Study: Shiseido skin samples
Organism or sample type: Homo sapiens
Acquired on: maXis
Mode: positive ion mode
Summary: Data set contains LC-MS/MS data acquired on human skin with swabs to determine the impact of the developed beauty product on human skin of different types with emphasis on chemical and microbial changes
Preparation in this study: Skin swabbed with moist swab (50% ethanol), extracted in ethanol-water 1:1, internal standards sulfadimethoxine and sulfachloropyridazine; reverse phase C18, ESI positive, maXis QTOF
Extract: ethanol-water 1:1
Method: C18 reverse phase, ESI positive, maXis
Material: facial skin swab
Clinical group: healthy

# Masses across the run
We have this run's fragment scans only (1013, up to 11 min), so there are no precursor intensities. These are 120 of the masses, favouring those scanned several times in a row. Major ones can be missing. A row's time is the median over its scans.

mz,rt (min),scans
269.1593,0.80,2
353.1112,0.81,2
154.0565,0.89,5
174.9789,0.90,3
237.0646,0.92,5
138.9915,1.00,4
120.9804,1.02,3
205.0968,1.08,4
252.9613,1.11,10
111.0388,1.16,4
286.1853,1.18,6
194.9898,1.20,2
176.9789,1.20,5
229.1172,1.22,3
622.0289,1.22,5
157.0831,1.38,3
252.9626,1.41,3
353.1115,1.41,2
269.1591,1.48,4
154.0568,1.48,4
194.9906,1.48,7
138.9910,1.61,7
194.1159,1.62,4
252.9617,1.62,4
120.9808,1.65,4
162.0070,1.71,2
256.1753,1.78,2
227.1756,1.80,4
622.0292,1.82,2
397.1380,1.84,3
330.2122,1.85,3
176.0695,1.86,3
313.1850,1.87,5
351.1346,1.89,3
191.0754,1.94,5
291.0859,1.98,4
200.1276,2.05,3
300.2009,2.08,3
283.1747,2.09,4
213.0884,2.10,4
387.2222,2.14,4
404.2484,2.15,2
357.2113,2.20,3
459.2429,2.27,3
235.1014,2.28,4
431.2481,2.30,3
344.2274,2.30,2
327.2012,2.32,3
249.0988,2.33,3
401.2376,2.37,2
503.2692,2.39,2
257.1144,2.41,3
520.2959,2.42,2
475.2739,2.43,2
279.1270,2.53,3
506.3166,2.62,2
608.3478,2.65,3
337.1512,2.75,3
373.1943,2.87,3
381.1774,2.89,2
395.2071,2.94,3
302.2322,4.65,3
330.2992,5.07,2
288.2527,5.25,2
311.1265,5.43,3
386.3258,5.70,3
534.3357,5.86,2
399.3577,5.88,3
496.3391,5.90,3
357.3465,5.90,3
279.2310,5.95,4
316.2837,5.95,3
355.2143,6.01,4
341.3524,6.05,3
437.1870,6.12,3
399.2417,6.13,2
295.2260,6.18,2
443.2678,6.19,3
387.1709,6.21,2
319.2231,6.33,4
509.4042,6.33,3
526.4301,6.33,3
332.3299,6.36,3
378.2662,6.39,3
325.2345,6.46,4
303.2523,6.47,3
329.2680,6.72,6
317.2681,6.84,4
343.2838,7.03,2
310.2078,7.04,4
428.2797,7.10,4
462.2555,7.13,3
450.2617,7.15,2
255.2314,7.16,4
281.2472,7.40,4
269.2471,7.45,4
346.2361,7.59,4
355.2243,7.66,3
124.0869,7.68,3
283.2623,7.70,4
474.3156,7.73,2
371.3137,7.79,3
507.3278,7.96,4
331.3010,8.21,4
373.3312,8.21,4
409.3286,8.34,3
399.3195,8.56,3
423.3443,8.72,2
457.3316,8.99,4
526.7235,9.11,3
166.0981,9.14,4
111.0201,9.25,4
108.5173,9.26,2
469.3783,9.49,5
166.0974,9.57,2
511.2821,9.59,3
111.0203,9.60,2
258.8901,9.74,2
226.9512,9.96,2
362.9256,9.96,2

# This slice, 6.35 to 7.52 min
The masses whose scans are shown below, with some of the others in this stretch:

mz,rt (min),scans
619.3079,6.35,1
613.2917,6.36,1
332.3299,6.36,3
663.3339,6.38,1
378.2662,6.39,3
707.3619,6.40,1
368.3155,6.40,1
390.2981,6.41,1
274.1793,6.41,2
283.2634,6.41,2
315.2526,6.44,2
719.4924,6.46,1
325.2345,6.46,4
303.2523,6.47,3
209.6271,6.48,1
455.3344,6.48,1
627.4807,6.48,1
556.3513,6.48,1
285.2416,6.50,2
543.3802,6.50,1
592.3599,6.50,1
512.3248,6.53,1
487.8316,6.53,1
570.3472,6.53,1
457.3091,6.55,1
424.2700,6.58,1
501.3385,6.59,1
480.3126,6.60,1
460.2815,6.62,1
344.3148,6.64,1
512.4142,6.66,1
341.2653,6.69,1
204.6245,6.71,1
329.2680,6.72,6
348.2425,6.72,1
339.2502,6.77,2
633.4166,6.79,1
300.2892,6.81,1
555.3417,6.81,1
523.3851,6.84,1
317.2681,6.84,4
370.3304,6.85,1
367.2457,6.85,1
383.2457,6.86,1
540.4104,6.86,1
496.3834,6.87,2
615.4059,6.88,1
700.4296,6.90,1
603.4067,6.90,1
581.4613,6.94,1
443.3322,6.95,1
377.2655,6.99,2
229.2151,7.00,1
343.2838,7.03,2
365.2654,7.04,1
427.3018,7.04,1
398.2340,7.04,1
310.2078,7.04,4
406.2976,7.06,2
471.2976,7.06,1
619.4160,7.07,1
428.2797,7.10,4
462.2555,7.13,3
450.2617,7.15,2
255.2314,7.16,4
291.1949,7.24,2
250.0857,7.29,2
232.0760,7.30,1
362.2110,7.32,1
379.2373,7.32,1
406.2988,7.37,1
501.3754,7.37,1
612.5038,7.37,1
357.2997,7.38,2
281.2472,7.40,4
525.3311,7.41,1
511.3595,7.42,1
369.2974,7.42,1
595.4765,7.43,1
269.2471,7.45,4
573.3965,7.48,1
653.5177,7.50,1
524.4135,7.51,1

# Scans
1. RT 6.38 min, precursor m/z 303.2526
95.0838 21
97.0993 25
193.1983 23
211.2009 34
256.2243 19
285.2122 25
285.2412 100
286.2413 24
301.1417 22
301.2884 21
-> A weak lead: MG 14:0, C17H34O4, [M+H]+. Much of the strong signal is not assigned to this ion.

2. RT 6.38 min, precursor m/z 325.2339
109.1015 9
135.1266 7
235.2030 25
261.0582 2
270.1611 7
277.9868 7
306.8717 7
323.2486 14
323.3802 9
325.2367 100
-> Comes out with scan 1, and together they fit one molecule, C17H34O4, as [M+H]+ there and [M+Na]+ here. That would make the ion C17H34NaO4+.

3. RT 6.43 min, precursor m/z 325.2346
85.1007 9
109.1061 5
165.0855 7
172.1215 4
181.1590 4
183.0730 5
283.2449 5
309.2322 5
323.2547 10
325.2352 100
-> Appears at about the same time as scan 1, and the two masses fit one molecule, C17H34O4, as [M+H]+ there and [M+Na]+ here. The ion is then C17H34NaO4+.

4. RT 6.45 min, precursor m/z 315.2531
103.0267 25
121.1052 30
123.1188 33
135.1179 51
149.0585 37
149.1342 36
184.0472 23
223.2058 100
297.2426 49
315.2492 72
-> Mass differences fit H2O to 297.2426. Fragments with one fitting formula: 123.1188 C9H15+. No confident formula. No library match.

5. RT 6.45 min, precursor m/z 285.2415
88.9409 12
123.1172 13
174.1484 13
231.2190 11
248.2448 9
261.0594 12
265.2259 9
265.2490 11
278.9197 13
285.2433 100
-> Tentative composition C17H33O3+. A better scan would help confirm this.

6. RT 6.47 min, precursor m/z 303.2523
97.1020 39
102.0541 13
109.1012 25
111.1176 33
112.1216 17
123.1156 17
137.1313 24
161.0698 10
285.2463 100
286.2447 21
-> Ion formula C17H35O4+; adduct and structure open. Much of the strong signal is not assigned to this ion.

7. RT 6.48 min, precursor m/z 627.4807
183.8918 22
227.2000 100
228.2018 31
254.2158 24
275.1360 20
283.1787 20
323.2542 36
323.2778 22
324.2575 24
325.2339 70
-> Comes out with scan 1, and together they fit one molecule, C17H34O4, as [M+H]+ there and [2M+Na]+ here. So this ion is probably C34H68NaO8+.

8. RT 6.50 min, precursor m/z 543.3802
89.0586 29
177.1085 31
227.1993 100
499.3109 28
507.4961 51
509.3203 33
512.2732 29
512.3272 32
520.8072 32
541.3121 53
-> Fragments with one fitting formula: 89.0586 C4H9O2+. No confident formula. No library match.

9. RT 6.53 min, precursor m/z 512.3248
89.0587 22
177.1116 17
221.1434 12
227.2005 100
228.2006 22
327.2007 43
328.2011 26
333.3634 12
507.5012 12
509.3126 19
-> Fragments with one fitting formula: 89.0587 C4H9O2+. No confident formula. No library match.

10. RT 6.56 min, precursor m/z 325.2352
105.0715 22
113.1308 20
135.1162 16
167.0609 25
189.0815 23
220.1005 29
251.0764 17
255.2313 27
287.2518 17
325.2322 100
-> Appears at about the same time as scan 1, and together they fit one molecule, C17H34O4, as [M+H]+ there and [M+Na]+ here. The ion is then C17H34NaO4+.

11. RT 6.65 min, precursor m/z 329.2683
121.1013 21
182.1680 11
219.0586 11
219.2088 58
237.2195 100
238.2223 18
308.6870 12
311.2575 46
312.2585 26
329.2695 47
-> A weak lead: MG 16:1, C19H36O4, [M+H]+. Estimated probability 0.56.
Peaks:
- m/z 121.1013 C9H13+
- m/z 219.2088 C16H27+
- m/z 237.2195 C16H29O+
- m/z 311.2575 C19H35O3+
- m/z 329.2695 precursor

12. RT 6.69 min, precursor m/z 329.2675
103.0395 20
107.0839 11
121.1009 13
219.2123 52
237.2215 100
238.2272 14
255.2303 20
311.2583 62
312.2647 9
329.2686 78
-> Ion formula C19H37O4+; adduct and structure open. Estimated probability 1.00.
Peaks:
- m/z 103.0395 C4H7O3+
- m/z 107.0839 C8H11+
- m/z 121.1009 C9H13+
- m/z 219.2123 C16H27+
- m/z 237.2215 C16H29O+
- m/z 255.2303 C16H31O2+
- m/z 311.2583 C19H35O3+
- m/z 329.2686 precursor

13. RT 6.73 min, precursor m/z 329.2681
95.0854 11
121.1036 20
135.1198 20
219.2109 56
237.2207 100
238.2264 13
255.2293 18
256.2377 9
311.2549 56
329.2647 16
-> Probably MG 16:1, C19H36O4, as [M+H]+. Estimated probability 0.74.
Peaks:
- m/z 95.0854 C7H11+
- m/z 219.2109 C16H27+
- m/z 237.2207 C16H29O+
- m/z 255.2293 C16H31O2+
- m/z 311.2549 C19H35O3+

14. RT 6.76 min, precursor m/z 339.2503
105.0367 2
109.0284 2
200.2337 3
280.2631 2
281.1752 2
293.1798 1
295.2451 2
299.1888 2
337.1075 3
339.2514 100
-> Ion formula C18H36NaO4+; adduct and structure open. This ion alone may not settle the call.

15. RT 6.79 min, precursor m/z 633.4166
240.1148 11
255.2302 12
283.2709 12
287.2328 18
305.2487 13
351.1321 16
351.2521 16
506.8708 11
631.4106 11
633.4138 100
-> Tentative composition C31H62NaO11+. This ion alone may not settle the call.

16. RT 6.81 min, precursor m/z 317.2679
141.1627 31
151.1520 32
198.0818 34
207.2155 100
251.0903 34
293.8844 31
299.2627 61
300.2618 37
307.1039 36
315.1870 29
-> Tentative composition C18H37O4+. Much of the strong signal is not assigned to this ion.

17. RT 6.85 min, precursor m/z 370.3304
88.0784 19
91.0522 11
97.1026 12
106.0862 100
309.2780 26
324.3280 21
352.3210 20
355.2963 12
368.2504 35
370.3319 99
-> Ion formula C22H44NO3+; adduct and structure open. Estimated probability 0.94.
Peaks:
- m/z 97.1026 C7H13+
- m/z 106.0862 C4H12NO2+
- m/z 309.2780 C20H37O2+
- m/z 324.3280 C21H42NO+
- m/z 352.3210 C22H42NO2+
- m/z 370.3319 precursor

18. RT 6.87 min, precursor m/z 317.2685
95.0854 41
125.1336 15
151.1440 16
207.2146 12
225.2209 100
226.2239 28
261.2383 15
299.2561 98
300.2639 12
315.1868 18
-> Probably MG 15:0, C18H36O4, as [M+H]+. Estimated probability 0.77.
Peaks:
- m/z 95.0854 C7H11+
- m/z 125.1336 C9H17+
- m/z 225.2209 C15H29O+
- m/z 299.2561 C18H35O3+

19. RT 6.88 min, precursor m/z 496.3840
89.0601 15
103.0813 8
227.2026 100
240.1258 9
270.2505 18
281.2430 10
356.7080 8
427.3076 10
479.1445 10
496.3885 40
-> Likely CCCCCCCCCCCC(=O)OCCOCCOCCOCCOCCOCCOC or a close isomer (C25H50O8, [M+NH4]+). Estimated probability 0.74. Likely class: Fatty Acyls. A better scan would help confirm this.
Peaks:
- m/z 89.0601 C4H9O2+
- m/z 227.2026 C14H27O2+
- m/z 240.1258 C12H18NO4+
- m/z 496.3885 precursor

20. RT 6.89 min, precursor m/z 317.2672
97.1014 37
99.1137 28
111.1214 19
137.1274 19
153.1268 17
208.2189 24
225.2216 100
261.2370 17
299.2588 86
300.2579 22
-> Probably MG 15:0, C18H36O4, as [M+H]+. Estimated probability 0.71.
Peaks:
- m/z 97.1014 C7H13+
- m/z 153.1268 C10H17O+
- m/z 225.2216 C15H29O+
- m/z 299.2588 C18H35O3+

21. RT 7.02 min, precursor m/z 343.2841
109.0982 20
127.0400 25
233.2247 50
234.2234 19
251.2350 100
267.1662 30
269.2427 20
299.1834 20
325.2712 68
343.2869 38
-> A weak lead: MG 17:1, C20H38O4, [M+H]+. Estimated probability 0.58.
Peaks:
- m/z 127.0400 C6H7O3+
- m/z 233.2247 C17H29+
- m/z 251.2350 C17H31O+
- m/z 325.2712 C20H37O3+
- m/z 343.2869 precursor

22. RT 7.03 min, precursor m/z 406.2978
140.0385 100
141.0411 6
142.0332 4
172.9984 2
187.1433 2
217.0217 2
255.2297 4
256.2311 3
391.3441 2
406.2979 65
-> Ion C21H44NO4S+, likely [M+H]+ of C21H43NO4S; structure open. Estimated probability 0.75.
Possible structures for C21H43NO4S [M+H]+ (probability):
- 2-[methyl(octadecanoyl)amino]ethanesulfonic acid, CCCCCCCCCCCCCCCCCC(=O)N(C)CCS(=O)(=O)O 50%
- something else 50%
Peaks:
- m/z 140.0385 C3H10NO3S+
- m/z 142.0332 C6H8NOS+
- m/z 255.2297 C16H31O2+
- m/z 406.2979 precursor

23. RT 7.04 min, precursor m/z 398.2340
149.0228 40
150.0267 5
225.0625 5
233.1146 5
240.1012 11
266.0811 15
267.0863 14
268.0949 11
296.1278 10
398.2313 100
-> Formula C24H31NO4, ion [M+H]+. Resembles Diethylamino hydroxybenzoyl hexyl benzoate (CCCCCCOC(=O)c1ccccc1C(=O)c1ccc(N(CC)CC)cc1O) but not peak for peak; possibly an isomer.
Peaks:
- m/z 149.0228 C8H5O3+
- m/z 240.1012 C15H14NO2+
- m/z 268.0949 C16H14NO3+
- m/z 296.1278 C18H18NO3+
- m/z 398.2313 precursor

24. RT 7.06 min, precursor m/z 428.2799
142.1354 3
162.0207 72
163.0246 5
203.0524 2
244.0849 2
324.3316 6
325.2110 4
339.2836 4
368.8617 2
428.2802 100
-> Elutes with scan 22, and together they fit one molecule, C21H43NO4S, as [M+H]+ there and [M+Na]+ here. So this ion is probably C21H43NNaO4S+.
Possible structures for C21H43NO4S [M+Na]+ (probability):
- 2-[methyl(octadecanoyl)amino]ethanesulfonic acid, CCCCCCCCCCCCCCCCCC(=O)N(C)CCS(=O)(=O)O 51%
- something else 49%
Peaks:
- m/z 339.2836 C19H40NaO3+
- m/z 428.2802 precursor

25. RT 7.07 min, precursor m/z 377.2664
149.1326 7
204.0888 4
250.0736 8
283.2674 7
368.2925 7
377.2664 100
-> Tentative composition C21H38NaO4+. This ion alone may not settle the call.

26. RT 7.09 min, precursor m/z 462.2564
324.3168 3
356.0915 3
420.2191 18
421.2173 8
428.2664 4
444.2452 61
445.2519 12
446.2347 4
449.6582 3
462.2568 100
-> Mass differences fit H2O to 444.2452. Candidate ion formulas, none certain: C28H36N3OS+, score 0.25; C22H37N3NaO6+, score 0.11. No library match.

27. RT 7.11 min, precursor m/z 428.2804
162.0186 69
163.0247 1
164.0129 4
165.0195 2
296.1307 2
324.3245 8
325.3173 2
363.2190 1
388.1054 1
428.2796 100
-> Appears at about the same time as scan 22, and together they fit one molecule, C21H43NO4S, as [M+H]+ there and [M+Na]+ here. That would make the ion C21H43NNaO4S+.

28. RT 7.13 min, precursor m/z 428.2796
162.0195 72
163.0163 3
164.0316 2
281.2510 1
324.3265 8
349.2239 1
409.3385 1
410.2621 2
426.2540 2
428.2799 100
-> Appears at about the same time as scan 22, and the two masses fit one molecule, C21H43NO4S, as [M+H]+ there and [M+Na]+ here. [M+Na]+ of C21H43NO4S; a weak lead is 2-[methyl(octadecanoyl)amino]ethanesulfonic acid, CCCCCCCCCCCCCCCCCC(=O)N(C)CCS(=O)(=O)O or something close to it. Estimated probability 0.50.
Peaks:
- m/z 324.3265 C21H42NO+
- m/z 428.2799 precursor

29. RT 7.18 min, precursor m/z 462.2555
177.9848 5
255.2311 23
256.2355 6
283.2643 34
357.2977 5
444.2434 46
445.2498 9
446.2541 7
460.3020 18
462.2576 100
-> Mass differences fit H2O to 444.2434. No confident formula. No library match.

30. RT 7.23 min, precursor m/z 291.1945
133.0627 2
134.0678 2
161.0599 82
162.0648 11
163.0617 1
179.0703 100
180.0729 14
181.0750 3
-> Best structure, with high confidence: Octinoxate, CCCCC(CC)COC(=O)C=Cc1ccc(OC)cc1 (C18H26O3, [M+H]+). Estimated probability 1.00.
Possible structures for C18H26O3 [M+H]+ (probability):
- Octinoxate, CCCCC(CC)COC(=O)C=Cc1ccc(OC)cc1 100%
- something else 0%
Peaks:
- m/z 161.0599 C10H9O2+ (piece *C(=O)C=Cc1ccc(OC)cc1)
- m/z 179.0703 C10H11O3+ (piece *OC(=O)C=Cc1ccc(OC)cc1)

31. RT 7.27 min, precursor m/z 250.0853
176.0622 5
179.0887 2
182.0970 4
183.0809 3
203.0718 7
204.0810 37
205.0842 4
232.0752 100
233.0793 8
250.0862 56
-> Ion formula C16H12NO2+; adduct and structure open. May be an in-source fragment. Estimated probability 1.00.
Peaks:
- m/z 204.0810 C15H10N+
- m/z 232.0752 C16H10NO+
- m/z 250.0862 precursor

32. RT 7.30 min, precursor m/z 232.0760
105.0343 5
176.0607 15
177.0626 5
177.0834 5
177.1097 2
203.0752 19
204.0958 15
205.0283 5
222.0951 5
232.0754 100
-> Ion formula C16H10NO+; adduct and structure open. May be an in-source fragment. Estimated probability 0.92.
Peaks:
- m/z 105.0343 C7H5O+
- m/z 232.0754 precursor

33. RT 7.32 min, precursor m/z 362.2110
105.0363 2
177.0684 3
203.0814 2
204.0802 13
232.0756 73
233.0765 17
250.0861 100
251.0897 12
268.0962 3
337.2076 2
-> Level 3: C24H27NO2 | [M+H]+ | Octocrylene or isomer | CCCCC(CC)COC(=O)C(C#N)=C(c1ccccc1)c1ccccc1.
Peaks:
- m/z 204.0802 C15H10N+
- m/z 232.0756 C16H10NO+
- m/z 250.0861 C16H12NO2+

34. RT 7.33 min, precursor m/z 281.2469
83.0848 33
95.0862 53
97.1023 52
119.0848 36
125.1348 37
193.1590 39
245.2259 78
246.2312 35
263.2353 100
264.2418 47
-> Ion formula C18H33O2+; adduct and structure open. Estimated probability 1.00.
Peaks:
- m/z 83.0848 C6H11+
- m/z 95.0862 C7H11+
- m/z 97.1023 C7H13+
- m/z 119.0848 C9H11+
- m/z 193.1590 C13H21O+
- m/z 245.2259 C18H29+
- m/z 263.2353 C18H31O+

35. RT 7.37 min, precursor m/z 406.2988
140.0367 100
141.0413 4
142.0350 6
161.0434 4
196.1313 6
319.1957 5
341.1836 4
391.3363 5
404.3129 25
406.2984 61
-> Ion C21H44NO4S+, likely [M+H]+ of C21H43NO4S; structure open. Estimated probability 0.89.
Peaks:
- m/z 140.0367 C3H10NO3S+
- m/z 196.1313 C11H18NO2+
- m/z 319.1957 C16H31O4S+
- m/z 406.2984 precursor

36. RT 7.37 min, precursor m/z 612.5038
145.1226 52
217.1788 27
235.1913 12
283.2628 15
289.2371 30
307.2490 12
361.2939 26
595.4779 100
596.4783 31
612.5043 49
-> Tentative composition C32H70NO9+. This ion alone may not settle the call. Estimated probability 0.57.
Peaks:
- m/z 145.1226 C8H17O2+
- m/z 217.1788 C12H25O3+
- m/z 235.1913 C12H27O4+
- m/z 283.2628 C18H35O2+
- m/z 289.2371 C16H33O4+
- m/z 307.2490 C16H35O5+
- m/z 595.4779 C32H67O9+
- m/z 612.5043 precursor

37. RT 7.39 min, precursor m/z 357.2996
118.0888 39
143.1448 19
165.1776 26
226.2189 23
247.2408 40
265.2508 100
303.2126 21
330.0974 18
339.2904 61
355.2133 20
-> Ion C21H41O4+, likely [M+H]+ of C21H40O4; structure open. Estimated probability 0.79.
Peaks:
- m/z 143.1448 C9H19O+
- m/z 247.2408 C18H31+
- m/z 265.2508 C18H33O+
- m/z 339.2904 C21H39O3+

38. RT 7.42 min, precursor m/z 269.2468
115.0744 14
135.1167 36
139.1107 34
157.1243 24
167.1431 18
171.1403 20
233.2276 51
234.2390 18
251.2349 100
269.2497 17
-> Ion formula C17H33O2+; adduct and structure open. Estimated probability 0.99.
Peaks:
- m/z 115.0744 C6H11O2+
- m/z 135.1167 C10H15+
- m/z 139.1107 C9H15O+
- m/z 157.1243 C9H17O2+
- m/z 167.1431 C11H19O+
- m/z 233.2276 C17H29+
- m/z 251.2349 C17H31O+
- m/z 269.2497 precursor

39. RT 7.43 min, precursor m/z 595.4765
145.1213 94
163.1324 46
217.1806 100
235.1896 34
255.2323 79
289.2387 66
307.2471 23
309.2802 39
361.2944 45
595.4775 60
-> Tentatively OCCCCOCCCCOCCCCOCCCCOCCCCOCCCCOCCCCOCCCCO (C32H66O9, [M+H]+). Estimated probability 0.52.
Possible structures for C32H66O9 [M+H]+ (probability):
- OCCCCOCCCCOCCCCOCCCCOCCCCOCCCCOCCCCOCCCCO 52%
- something else 48%
Peaks:
- m/z 145.1213 C8H17O2+
- m/z 163.1324 C8H19O3+
- m/z 217.1806 C12H25O3+
- m/z 235.1896 C12H27O4+
- m/z 255.2323 C16H31O2+
- m/z 289.2387 C16H33O4+
- m/z 307.2471 C16H35O5+
- m/z 309.2802 C20H37O2+
- m/z 361.2944 C20H41O5+
- m/z 595.4775 precursor

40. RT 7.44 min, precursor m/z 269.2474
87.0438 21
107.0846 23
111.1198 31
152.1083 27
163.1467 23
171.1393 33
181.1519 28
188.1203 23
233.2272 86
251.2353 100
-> Ion formula C17H33O2+; adduct and structure open. Much of the strong signal is not assigned to this ion.

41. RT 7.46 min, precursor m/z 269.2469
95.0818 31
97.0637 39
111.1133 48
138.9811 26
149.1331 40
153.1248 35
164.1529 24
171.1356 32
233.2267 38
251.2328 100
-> Ion C17H33O2+, likely [M+H]+ of C17H32O2; structure open. Much of the strong signal is not assigned to this ion.

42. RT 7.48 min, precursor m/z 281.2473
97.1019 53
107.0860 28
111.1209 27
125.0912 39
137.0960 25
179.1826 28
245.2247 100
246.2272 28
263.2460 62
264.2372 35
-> Ion C18H33O2+, likely [M+H]+ of C18H32O2; structure open. Much of the strong signal is not assigned to this ion.

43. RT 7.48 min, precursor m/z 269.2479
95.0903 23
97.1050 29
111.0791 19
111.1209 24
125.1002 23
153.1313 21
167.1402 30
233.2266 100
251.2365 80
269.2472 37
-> Ion C17H33O2+, likely [M+H]+ of C17H32O2; structure open.

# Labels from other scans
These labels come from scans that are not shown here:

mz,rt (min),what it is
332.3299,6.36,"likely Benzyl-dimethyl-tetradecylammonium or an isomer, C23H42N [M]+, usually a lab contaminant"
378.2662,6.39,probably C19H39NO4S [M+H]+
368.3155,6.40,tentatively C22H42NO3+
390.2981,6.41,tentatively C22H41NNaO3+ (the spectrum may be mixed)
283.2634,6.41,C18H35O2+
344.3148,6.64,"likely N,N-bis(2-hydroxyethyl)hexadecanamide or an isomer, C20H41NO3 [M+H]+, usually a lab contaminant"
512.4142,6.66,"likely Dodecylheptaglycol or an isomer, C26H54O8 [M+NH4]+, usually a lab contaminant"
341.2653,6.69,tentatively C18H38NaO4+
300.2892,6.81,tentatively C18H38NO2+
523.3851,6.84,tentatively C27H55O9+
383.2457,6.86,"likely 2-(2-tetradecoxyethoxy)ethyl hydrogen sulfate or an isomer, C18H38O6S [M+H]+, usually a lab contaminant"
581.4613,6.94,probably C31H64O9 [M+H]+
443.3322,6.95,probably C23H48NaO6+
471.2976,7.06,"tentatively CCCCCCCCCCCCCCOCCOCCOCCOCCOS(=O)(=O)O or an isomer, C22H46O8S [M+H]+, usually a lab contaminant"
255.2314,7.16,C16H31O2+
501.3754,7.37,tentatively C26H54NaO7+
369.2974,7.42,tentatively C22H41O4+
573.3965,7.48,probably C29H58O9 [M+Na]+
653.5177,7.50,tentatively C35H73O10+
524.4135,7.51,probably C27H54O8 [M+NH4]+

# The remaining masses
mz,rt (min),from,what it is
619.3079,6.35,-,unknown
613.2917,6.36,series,"likely an ethoxylated polymer, one of a series with steps of C2H4O"
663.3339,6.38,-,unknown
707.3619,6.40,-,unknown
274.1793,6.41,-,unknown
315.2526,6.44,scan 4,unknown
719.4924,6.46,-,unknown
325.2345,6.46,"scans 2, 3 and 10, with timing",probably [M+Na]+ of the molecule that gives 303.2523 (tentatively MG 14:0)
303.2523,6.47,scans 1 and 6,"tentatively MG 14:0, C17H34O4 [M+H]+ (the spectrum may be mixed)"
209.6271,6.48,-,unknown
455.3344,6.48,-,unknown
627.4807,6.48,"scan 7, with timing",probably [2M+Na]+ of the molecule that gives 303.2523 (tentatively MG 14:0)
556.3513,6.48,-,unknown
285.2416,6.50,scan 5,tentatively C17H33O3+
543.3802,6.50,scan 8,unknown
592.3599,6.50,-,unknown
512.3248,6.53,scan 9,unknown
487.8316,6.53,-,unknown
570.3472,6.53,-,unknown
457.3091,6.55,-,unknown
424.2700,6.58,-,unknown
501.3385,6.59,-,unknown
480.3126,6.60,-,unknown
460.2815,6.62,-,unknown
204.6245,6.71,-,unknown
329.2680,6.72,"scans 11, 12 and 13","likely MG 16:1, C19H36O4 [M+H]+"
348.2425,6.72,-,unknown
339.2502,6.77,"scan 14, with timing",probably [M+Na]+ of the molecule that gives 317.2681 (likely MG 15:0)
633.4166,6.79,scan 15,tentatively C31H62NaO11+
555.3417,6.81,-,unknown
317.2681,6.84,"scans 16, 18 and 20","likely MG 15:0, C18H36O4 [M+H]+"
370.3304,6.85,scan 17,C22H44NO3+
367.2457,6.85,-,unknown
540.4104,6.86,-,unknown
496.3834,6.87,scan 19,"likely CCCCCCCCCCCC(=O)OCCOCCOCCOCCOCCOCCOC or an isomer, C25H50O8 [M+NH4]+, usually a lab contaminant"
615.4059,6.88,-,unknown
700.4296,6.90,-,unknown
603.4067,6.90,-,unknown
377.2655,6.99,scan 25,tentatively C21H38NaO4+
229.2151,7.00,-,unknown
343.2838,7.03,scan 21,"tentatively MG 17:1, C20H38O4 [M+H]+"
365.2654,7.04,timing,probably [M+Na]+ of the molecule that gives 343.2838 (tentatively MG 17:1)
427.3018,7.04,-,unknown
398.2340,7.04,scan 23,"tentatively Diethylamino hydroxybenzoyl hexyl benzoate or an isomer, C24H31NO4 [M+H]+"
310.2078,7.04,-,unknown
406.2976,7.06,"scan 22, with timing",probably [M+H]+ of the molecule that gives 428.2797 (C21H43NO4S)
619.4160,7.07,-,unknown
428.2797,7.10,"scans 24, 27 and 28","tentatively 2-[methyl(octadecanoyl)amino]ethanesulfonic acid or an isomer, C21H43NO4S [M+Na]+"
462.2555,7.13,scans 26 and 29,unknown
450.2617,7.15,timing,probably [M+2Na-H]+ of the molecule that gives 428.2797 (C21H43NO4S)
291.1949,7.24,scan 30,"Octinoxate, C18H26O3 [M+H]+, usually a lab contaminant"
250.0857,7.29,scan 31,C16H12NO2+
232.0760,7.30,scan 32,probably C16H10NO+
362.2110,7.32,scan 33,"tentatively Octocrylene or an isomer, C24H27NO2 [M+H]+, usually a lab contaminant"
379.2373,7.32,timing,"probably [M+NH4]+ of the molecule that gives 362.2110 (tentatively Octocrylene or an isomer), usually a lab contaminant"
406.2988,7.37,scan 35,probably C21H43NO4S [M+H]+
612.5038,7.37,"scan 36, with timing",probably [M+NH4]+ of the molecule that gives 595.4765 (tentatively OCCCCOCCCCOCCCCOCCCCOCCCCOCCCCOCCCCOCCCCO)
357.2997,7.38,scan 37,probably C21H40O4 [M+H]+
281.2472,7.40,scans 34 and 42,probably C18H32O2 [M+H]+ (the spectrum may be mixed)
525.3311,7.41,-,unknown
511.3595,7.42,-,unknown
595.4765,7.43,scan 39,"tentatively OCCCCOCCCCOCCCCOCCCCOCCCCOCCCCOCCCCOCCCCO, C32H66O9 [M+H]+"
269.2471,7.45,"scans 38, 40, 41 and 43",probably C17H32O2 [M+H]+ (the spectrum may be mixed)

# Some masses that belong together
- At 6.47 min, 3 masses probably come from one molecule, tentatively MG 14:0 (C17H34O4): 303.2523 [M+H]+, 325.2345 [M+Na]+ and 627.4807 [2M+Na]+.
- At 6.84 min, 2 masses probably come from one molecule, likely MG 15:0 (C18H36O4): 317.2681 [M+H]+ and 339.2502 [M+Na]+.
- At 7.03 min, 2 masses probably come from one molecule, tentatively MG 17:1 (C20H38O4): 343.2838 [M+H]+ and 365.2654 [M+Na]+.
- At 7.10 min, 3 masses probably come from one molecule, tentatively 2-[methyl(octadecanoyl)amino]ethanesulfonic acid or an isomer (C21H43NO4S): 428.2797 [M+Na]+, 406.2976 [M+H]+ and 450.2617 [M+2Na-H]+.
- At 7.32 min, 2 masses probably come from one molecule, tentatively Octocrylene or an isomer (C24H27NO2), usually a lab contaminant: 362.2110 [M+H]+ and 379.2373 [M+NH4]+.
- At 7.43 min, 2 masses probably come from one molecule, tentatively OCCCCOCCCCOCCCCOCCCCOCCCCOCCCCOCCCCOCCCCO (C32H66O9): 595.4765 [M+H]+ and 612.5038 [M+NH4]+.